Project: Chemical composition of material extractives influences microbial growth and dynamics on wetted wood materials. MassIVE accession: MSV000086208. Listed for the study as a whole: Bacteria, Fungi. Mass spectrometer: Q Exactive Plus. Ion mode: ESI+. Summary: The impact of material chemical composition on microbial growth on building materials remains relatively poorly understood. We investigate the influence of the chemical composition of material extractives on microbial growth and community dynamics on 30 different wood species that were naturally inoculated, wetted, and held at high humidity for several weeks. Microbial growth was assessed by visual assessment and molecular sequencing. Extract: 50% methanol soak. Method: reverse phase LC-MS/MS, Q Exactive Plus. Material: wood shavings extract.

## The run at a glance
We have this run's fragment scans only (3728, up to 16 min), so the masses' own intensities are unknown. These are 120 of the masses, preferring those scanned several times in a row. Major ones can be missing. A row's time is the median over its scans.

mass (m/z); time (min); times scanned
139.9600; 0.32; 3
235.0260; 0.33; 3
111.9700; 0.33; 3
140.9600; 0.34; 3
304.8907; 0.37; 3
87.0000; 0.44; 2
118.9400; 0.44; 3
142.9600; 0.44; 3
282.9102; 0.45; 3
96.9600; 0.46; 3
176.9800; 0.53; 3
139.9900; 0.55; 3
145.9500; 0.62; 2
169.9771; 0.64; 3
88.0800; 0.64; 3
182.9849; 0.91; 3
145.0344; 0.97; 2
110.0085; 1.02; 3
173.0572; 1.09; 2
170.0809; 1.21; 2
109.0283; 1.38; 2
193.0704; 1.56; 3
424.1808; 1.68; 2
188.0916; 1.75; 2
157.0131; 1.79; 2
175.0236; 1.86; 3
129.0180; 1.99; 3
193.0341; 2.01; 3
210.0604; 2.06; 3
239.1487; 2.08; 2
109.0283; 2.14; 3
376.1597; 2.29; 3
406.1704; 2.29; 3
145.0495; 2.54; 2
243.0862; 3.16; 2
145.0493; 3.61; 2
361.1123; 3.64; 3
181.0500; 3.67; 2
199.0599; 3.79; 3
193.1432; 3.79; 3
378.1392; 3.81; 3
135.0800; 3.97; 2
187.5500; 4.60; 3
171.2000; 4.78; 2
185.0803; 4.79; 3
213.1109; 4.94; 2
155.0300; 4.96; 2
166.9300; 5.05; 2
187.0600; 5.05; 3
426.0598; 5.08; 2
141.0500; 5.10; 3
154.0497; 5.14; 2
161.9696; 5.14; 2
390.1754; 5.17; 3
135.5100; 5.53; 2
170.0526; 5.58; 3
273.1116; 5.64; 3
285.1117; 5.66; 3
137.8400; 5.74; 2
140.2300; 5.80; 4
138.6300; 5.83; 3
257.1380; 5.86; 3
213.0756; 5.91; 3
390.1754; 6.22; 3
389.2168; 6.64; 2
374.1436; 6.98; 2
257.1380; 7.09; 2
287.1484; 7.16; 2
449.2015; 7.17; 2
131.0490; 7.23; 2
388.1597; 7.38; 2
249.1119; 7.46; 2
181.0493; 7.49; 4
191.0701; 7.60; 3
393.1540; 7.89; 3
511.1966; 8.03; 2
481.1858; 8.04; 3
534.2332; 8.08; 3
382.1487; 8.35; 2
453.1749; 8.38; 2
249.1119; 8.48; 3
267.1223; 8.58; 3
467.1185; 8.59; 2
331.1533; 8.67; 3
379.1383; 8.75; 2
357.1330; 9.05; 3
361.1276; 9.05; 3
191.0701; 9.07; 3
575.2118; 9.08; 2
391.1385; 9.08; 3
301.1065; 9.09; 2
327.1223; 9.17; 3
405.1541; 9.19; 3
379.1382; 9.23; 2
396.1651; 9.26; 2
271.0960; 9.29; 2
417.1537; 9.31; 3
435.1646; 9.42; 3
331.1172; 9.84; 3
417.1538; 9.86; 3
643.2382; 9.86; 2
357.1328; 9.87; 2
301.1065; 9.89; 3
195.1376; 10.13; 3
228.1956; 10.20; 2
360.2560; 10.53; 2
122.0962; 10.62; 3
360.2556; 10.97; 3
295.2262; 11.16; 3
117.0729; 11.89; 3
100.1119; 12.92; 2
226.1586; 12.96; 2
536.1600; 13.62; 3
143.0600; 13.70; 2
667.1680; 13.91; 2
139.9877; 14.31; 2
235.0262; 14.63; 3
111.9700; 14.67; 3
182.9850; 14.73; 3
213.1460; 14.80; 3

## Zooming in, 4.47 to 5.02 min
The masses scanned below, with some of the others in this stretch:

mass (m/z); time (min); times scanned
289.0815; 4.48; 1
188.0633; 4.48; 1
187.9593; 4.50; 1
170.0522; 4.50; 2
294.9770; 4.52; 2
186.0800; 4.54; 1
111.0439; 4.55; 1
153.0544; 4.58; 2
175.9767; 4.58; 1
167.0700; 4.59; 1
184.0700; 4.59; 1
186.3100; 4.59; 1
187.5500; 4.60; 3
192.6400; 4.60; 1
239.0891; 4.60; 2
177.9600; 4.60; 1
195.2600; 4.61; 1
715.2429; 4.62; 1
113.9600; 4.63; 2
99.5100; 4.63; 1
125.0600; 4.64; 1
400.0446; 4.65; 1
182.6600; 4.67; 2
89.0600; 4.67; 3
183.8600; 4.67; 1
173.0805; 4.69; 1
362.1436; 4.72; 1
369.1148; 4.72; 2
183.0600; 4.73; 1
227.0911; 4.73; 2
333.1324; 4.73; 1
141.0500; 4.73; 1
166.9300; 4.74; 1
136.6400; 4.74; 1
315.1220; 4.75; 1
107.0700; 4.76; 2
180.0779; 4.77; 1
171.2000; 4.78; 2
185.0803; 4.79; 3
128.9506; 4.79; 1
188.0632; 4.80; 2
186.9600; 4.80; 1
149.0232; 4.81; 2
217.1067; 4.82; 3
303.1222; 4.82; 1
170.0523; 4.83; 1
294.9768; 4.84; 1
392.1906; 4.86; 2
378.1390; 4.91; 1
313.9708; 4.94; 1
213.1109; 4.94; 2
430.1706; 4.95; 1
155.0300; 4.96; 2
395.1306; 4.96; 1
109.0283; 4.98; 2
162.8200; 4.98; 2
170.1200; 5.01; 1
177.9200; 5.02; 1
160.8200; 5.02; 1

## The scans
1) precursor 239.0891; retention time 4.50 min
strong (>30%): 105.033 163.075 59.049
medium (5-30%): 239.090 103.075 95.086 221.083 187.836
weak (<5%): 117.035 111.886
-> [M+Na]+ of C10H16O5; best candidate, uncertain: Lactone G (AA-DEG), O=C1CCCCC(=O)OCCOCCO1. This ion alone may not settle the call. Estimated probability 0.58.
Peak formulas, by exact mass:
59.049 C3H7O+
95.086 C7H11+
103.075 C5H11O2+
105.033 C7H5O+
163.075 C10H11O2+
239.090 C10H16NaO5+ (precursor)

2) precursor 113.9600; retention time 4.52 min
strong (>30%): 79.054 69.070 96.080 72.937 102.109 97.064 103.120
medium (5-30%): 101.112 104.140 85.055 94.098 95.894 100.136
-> Not annotated.

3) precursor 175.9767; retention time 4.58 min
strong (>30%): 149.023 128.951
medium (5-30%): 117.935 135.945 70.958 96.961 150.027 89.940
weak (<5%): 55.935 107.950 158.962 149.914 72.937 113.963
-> Reads as inorganic or metal-containing ion. Estimated probability 0.80.

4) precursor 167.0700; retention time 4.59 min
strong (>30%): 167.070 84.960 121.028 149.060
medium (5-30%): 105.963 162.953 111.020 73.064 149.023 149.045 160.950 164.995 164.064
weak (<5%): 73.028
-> Ion formula probably C9H11O3+. This scan alone may not settle the call.

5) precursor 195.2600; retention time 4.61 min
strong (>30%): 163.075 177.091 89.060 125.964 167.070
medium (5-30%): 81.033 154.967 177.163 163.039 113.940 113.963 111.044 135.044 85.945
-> No annotation.

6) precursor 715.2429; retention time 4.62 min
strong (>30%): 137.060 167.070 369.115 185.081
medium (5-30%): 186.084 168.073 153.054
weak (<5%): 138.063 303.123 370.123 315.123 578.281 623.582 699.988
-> Ion formula probably C32H43O18+. Estimated probability 0.64.
Peak formulas, by exact mass:
137.060 C8H9O2+
153.054 C8H9O3+
167.070 C9H11O3+
185.081 C9H13O4+
303.123 C17H19O5+

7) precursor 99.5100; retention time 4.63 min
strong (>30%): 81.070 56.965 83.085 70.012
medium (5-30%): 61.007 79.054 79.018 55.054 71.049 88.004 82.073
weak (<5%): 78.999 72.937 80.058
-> Not annotated.

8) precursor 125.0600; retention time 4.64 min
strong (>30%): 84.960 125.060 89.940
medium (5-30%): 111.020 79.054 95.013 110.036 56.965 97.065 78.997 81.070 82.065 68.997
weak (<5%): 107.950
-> Composition C7H9O2+; not identified further. Possibly formed in the source. Some main peaks are unassigned, so the spectrum may be mixed.

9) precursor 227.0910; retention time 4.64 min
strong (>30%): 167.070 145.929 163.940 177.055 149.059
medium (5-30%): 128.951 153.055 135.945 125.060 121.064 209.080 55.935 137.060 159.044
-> Likely formula C11H14O5 ([M+H]+, ion C11H15O5+). Estimated probability 0.87.
Peak formulas, by exact mass:
121.064 C8H9O+
125.060 C7H9O2+
137.060 C8H9O2+
149.059 C9H9O2+
153.055 C8H9O3+
159.044 C10H7O2+
167.070 C9H11O3+
177.055 C10H9O3+
209.080 C11H13O4+

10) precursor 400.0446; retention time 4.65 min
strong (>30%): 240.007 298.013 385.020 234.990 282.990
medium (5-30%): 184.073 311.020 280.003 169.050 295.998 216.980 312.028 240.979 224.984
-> Ranked ion formulas (unconfirmed): C14H14N3O9S+, score 0.48.

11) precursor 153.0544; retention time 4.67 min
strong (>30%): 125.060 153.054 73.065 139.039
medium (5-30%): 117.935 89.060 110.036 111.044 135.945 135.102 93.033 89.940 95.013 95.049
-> Composition C8H9O3+; not identified further. Possibly formed in the source. Estimated probability 1.00.
Peak formulas, by exact mass:
93.033 C6H5O+
95.013 C5H3O2+
95.049 C6H7O+
110.036 C6H6O2+•
111.044 C6H7O2+
125.060 C7H9O2+
139.039 C7H7O3+
153.054 C8H9O3+ (precursor)

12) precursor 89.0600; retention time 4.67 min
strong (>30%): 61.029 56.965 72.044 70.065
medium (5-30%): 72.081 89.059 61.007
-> Mass differences fit C2H4 to 61.029. Fragments with one fitting formula: 61.029 C2H5O2+.

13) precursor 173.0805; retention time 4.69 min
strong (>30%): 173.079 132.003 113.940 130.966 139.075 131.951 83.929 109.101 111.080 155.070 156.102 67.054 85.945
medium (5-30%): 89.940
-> Ion formula probably C8H13O4+. Possibly formed in the source. Some main peaks are unassigned, so the spectrum may be mixed.

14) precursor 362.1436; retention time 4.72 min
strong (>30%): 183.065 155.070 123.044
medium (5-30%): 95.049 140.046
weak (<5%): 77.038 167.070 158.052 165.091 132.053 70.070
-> Likely formula C15H20O9 ([M+NH4]+, ion C15H24NO9+). Estimated probability 0.99.
Peak formulas, by exact mass:
95.049 C6H7O+
123.044 C7H7O2+
140.046 C7H8O3+•
155.070 C8H11O3+
183.065 C9H11O4+
Structure candidates for C15H20O9 [M+NH4]+, most likely first:
COc1cc(C=O)cc(OC)c1OC1OC(CO)C(O)C(O)C1O (in silico) 0.16
other 0.84

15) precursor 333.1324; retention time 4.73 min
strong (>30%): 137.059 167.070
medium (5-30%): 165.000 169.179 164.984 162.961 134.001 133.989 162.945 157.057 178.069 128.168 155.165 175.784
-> Composition C18H21O6+; not identified further. This scan alone may not settle the call. Estimated probability 0.98.
Peak formulas, by exact mass:
137.059 C8H9O2+
167.070 C9H11O3+

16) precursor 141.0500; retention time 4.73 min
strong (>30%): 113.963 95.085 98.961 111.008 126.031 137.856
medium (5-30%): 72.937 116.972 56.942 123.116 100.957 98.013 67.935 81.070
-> Not annotated.

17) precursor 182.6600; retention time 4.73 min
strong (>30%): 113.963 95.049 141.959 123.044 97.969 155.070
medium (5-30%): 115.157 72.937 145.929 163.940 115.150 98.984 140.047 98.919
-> Reads as inorganic or metal-containing ion. Estimated probability 0.80.

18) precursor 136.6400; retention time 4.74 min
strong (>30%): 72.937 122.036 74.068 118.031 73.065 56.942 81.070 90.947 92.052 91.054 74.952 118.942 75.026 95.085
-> No annotation.

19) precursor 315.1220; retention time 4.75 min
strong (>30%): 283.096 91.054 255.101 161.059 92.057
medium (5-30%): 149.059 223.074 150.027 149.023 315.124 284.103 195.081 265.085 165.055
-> Likely formula C18H18O5 ([M+H]+, ion C18H19O5+). Estimated probability 0.73.
Peak formulas, by exact mass:
91.054 C7H7+
149.023 C8H5O3+
149.059 C9H9O2+
161.059 C10H9O2+
165.055 C9H9O3+
195.081 C14H11O+
223.074 C15H11O2+
255.101 C16H15O3+
265.085 C17H13O3+
283.096 C17H15O4+
284.103 C17H16O4+•
315.124 C18H19O5+ (precursor)

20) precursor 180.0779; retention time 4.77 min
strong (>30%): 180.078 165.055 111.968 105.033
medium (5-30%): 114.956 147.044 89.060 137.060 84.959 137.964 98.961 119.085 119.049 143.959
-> Fragments with one fitting formula: 119.085 C9H11+, 89.060 C4H9O2+. Possible markers: 89.060 (polyethylene glycol unit).

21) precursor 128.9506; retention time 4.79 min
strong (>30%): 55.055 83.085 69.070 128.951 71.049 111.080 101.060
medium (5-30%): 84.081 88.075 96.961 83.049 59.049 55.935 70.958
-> Unassigned.

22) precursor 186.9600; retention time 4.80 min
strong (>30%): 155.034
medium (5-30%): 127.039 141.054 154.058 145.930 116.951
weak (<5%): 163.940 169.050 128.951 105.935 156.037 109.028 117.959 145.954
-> Reads as inorganic or metal-containing ion. Estimated probability 0.80.

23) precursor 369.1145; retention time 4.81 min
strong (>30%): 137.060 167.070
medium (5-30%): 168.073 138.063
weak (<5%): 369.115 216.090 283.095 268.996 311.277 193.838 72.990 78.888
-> Ion formula probably C15H22NaO9+. Estimated probability 0.57.
Peak formulas, by exact mass:
137.060 C8H9O2+
167.070 C9H11O3+
369.115 C15H22NaO9+ (precursor)
Structure candidates for C15H22O9 [M+Na]+, most likely first:
COc1cc(COC2OC(CO)C(O)C(O)C2O)cc(OC)c1O 0.13
other 0.87

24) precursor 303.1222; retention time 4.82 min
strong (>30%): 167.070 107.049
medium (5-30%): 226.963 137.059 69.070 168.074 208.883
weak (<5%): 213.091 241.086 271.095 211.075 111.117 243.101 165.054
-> Likely formula C17H18O5 ([M+H]+, ion C17H19O5+). Estimated probability 0.91.
Peak formulas, by exact mass:
69.070 C5H9+
107.049 C7H7O+
137.059 C8H9O2+
167.070 C9H11O3+
211.075 C14H11O2+
213.091 C14H13O2+
241.086 C15H13O3+
271.095 C16H15O4+

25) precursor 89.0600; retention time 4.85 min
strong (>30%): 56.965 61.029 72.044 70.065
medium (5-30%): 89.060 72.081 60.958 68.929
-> Mass differences fit C2H4 to 61.029. Fragments with one fitting formula: 61.029 C2H5O2+.

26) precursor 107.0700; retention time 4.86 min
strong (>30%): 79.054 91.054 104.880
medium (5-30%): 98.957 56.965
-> Ion formula probably C4H11O3+. Some main peaks are unassigned, so the spectrum may be mixed.

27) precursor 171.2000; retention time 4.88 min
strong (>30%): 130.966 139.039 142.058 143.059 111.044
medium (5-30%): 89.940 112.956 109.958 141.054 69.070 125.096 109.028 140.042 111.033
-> Unknown.

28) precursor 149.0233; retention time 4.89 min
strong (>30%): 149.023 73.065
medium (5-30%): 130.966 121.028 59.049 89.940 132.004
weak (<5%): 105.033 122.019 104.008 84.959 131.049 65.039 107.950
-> Ion formula probably C8H5O3+. Possibly formed in the source.

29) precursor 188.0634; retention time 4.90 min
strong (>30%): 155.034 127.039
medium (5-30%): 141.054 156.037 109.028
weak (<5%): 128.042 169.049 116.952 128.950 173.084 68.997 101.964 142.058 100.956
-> Likely formula C8H10O5 ([M+H]+, ion C8H11O5+). The selected precursor is its M+1 isotope peak. Estimated probability 0.91.

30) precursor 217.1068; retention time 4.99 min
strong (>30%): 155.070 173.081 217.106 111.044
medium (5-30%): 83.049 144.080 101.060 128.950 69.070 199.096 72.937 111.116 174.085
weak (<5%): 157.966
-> [M+H]+ of C10H16O5; best candidate, uncertain: Lactone G (AA-DEG), O=C1CCCCC(=O)OCCOCCO1. Estimated probability 0.61.
Peak formulas, by exact mass:
69.070 C5H9+
83.049 C5H7O+
101.060 C5H9O2+
111.044 C6H7O2+
111.116 C8H15+
155.070 C8H11O3+
173.081 C8H13O4+
199.096 C10H15O4+
217.106 C10H17O5+ (precursor)
Structure candidates for C10H16O5 [M+H]+, most likely first:
Lactone G (AA-DEG), O=C1CCCCC(=O)OCCOCCO1 0.61
other 0.39

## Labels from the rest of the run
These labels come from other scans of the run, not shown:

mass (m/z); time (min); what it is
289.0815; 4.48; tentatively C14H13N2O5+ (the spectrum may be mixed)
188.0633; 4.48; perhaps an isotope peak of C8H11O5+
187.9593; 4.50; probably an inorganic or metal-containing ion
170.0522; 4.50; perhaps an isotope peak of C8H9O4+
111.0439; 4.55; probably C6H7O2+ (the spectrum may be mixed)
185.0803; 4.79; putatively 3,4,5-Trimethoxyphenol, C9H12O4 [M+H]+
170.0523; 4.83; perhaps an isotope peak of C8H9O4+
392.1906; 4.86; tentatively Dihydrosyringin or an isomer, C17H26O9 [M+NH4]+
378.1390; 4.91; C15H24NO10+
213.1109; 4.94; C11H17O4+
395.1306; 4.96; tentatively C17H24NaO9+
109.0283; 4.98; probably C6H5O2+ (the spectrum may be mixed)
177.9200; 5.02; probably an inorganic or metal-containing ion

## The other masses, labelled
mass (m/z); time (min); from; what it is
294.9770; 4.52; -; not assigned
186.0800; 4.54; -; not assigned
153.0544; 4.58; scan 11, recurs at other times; C8H9O3+ (perhaps background, or a peak's tail)
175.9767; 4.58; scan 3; probably an inorganic or metal-containing ion
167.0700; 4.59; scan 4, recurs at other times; tentatively C9H11O3+ (perhaps background, or a peak's tail)
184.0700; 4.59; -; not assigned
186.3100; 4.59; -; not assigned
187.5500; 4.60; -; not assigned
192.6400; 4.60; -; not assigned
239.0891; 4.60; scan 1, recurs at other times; tentatively Lactone G (AA-DEG), C10H16O5 [M+Na]+, usually a lab contaminant (perhaps background, or a peak's tail)
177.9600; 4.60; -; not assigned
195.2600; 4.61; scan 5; not assigned
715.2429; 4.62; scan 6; tentatively C32H43O18+
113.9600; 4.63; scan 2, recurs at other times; not assigned (perhaps background, or a peak's tail)
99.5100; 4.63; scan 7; not assigned
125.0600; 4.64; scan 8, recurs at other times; probably C7H9O2+ (the spectrum may be mixed) (perhaps background, or a peak's tail)
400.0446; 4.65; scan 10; not assigned
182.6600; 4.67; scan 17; probably an inorganic or metal-containing ion
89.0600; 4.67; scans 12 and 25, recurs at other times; not assigned (perhaps background, or a peak's tail)
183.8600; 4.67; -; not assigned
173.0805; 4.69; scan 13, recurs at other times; tentatively C8H13O4+ (the spectrum may be mixed) (perhaps background, or a peak's tail)
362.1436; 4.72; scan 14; probably C15H20O9 [M+NH4]+
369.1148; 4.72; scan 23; tentatively C15H22NaO9+
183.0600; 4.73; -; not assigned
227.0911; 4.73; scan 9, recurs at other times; probably C11H14O5 [M+H]+ (perhaps background, or a peak's tail)
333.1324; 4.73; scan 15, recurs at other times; probably C18H21O6+ (perhaps background, or a peak's tail)
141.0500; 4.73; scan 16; not assigned
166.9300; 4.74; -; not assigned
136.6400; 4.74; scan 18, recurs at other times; not assigned (perhaps background, or a peak's tail)
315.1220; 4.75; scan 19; probably C18H18O5 [M+H]+
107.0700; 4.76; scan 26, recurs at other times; tentatively C4H11O3+ (the spectrum may be mixed) (perhaps background, or a peak's tail)
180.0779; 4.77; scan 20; not assigned
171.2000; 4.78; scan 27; not assigned
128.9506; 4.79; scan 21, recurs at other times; not assigned (perhaps background, or a peak's tail)
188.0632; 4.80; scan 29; perhaps an isotope peak of C8H11O5+
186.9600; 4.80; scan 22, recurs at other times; probably an inorganic or metal-containing ion (perhaps background, or a peak's tail)
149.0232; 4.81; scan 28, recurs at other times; tentatively C8H5O3+ (perhaps background, or a peak's tail)
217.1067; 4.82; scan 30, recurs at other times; tentatively Lactone G (AA-DEG), C10H16O5 [M+H]+, usually a lab contaminant (perhaps background, or a peak's tail)
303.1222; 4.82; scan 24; probably C17H18O5 [M+H]+
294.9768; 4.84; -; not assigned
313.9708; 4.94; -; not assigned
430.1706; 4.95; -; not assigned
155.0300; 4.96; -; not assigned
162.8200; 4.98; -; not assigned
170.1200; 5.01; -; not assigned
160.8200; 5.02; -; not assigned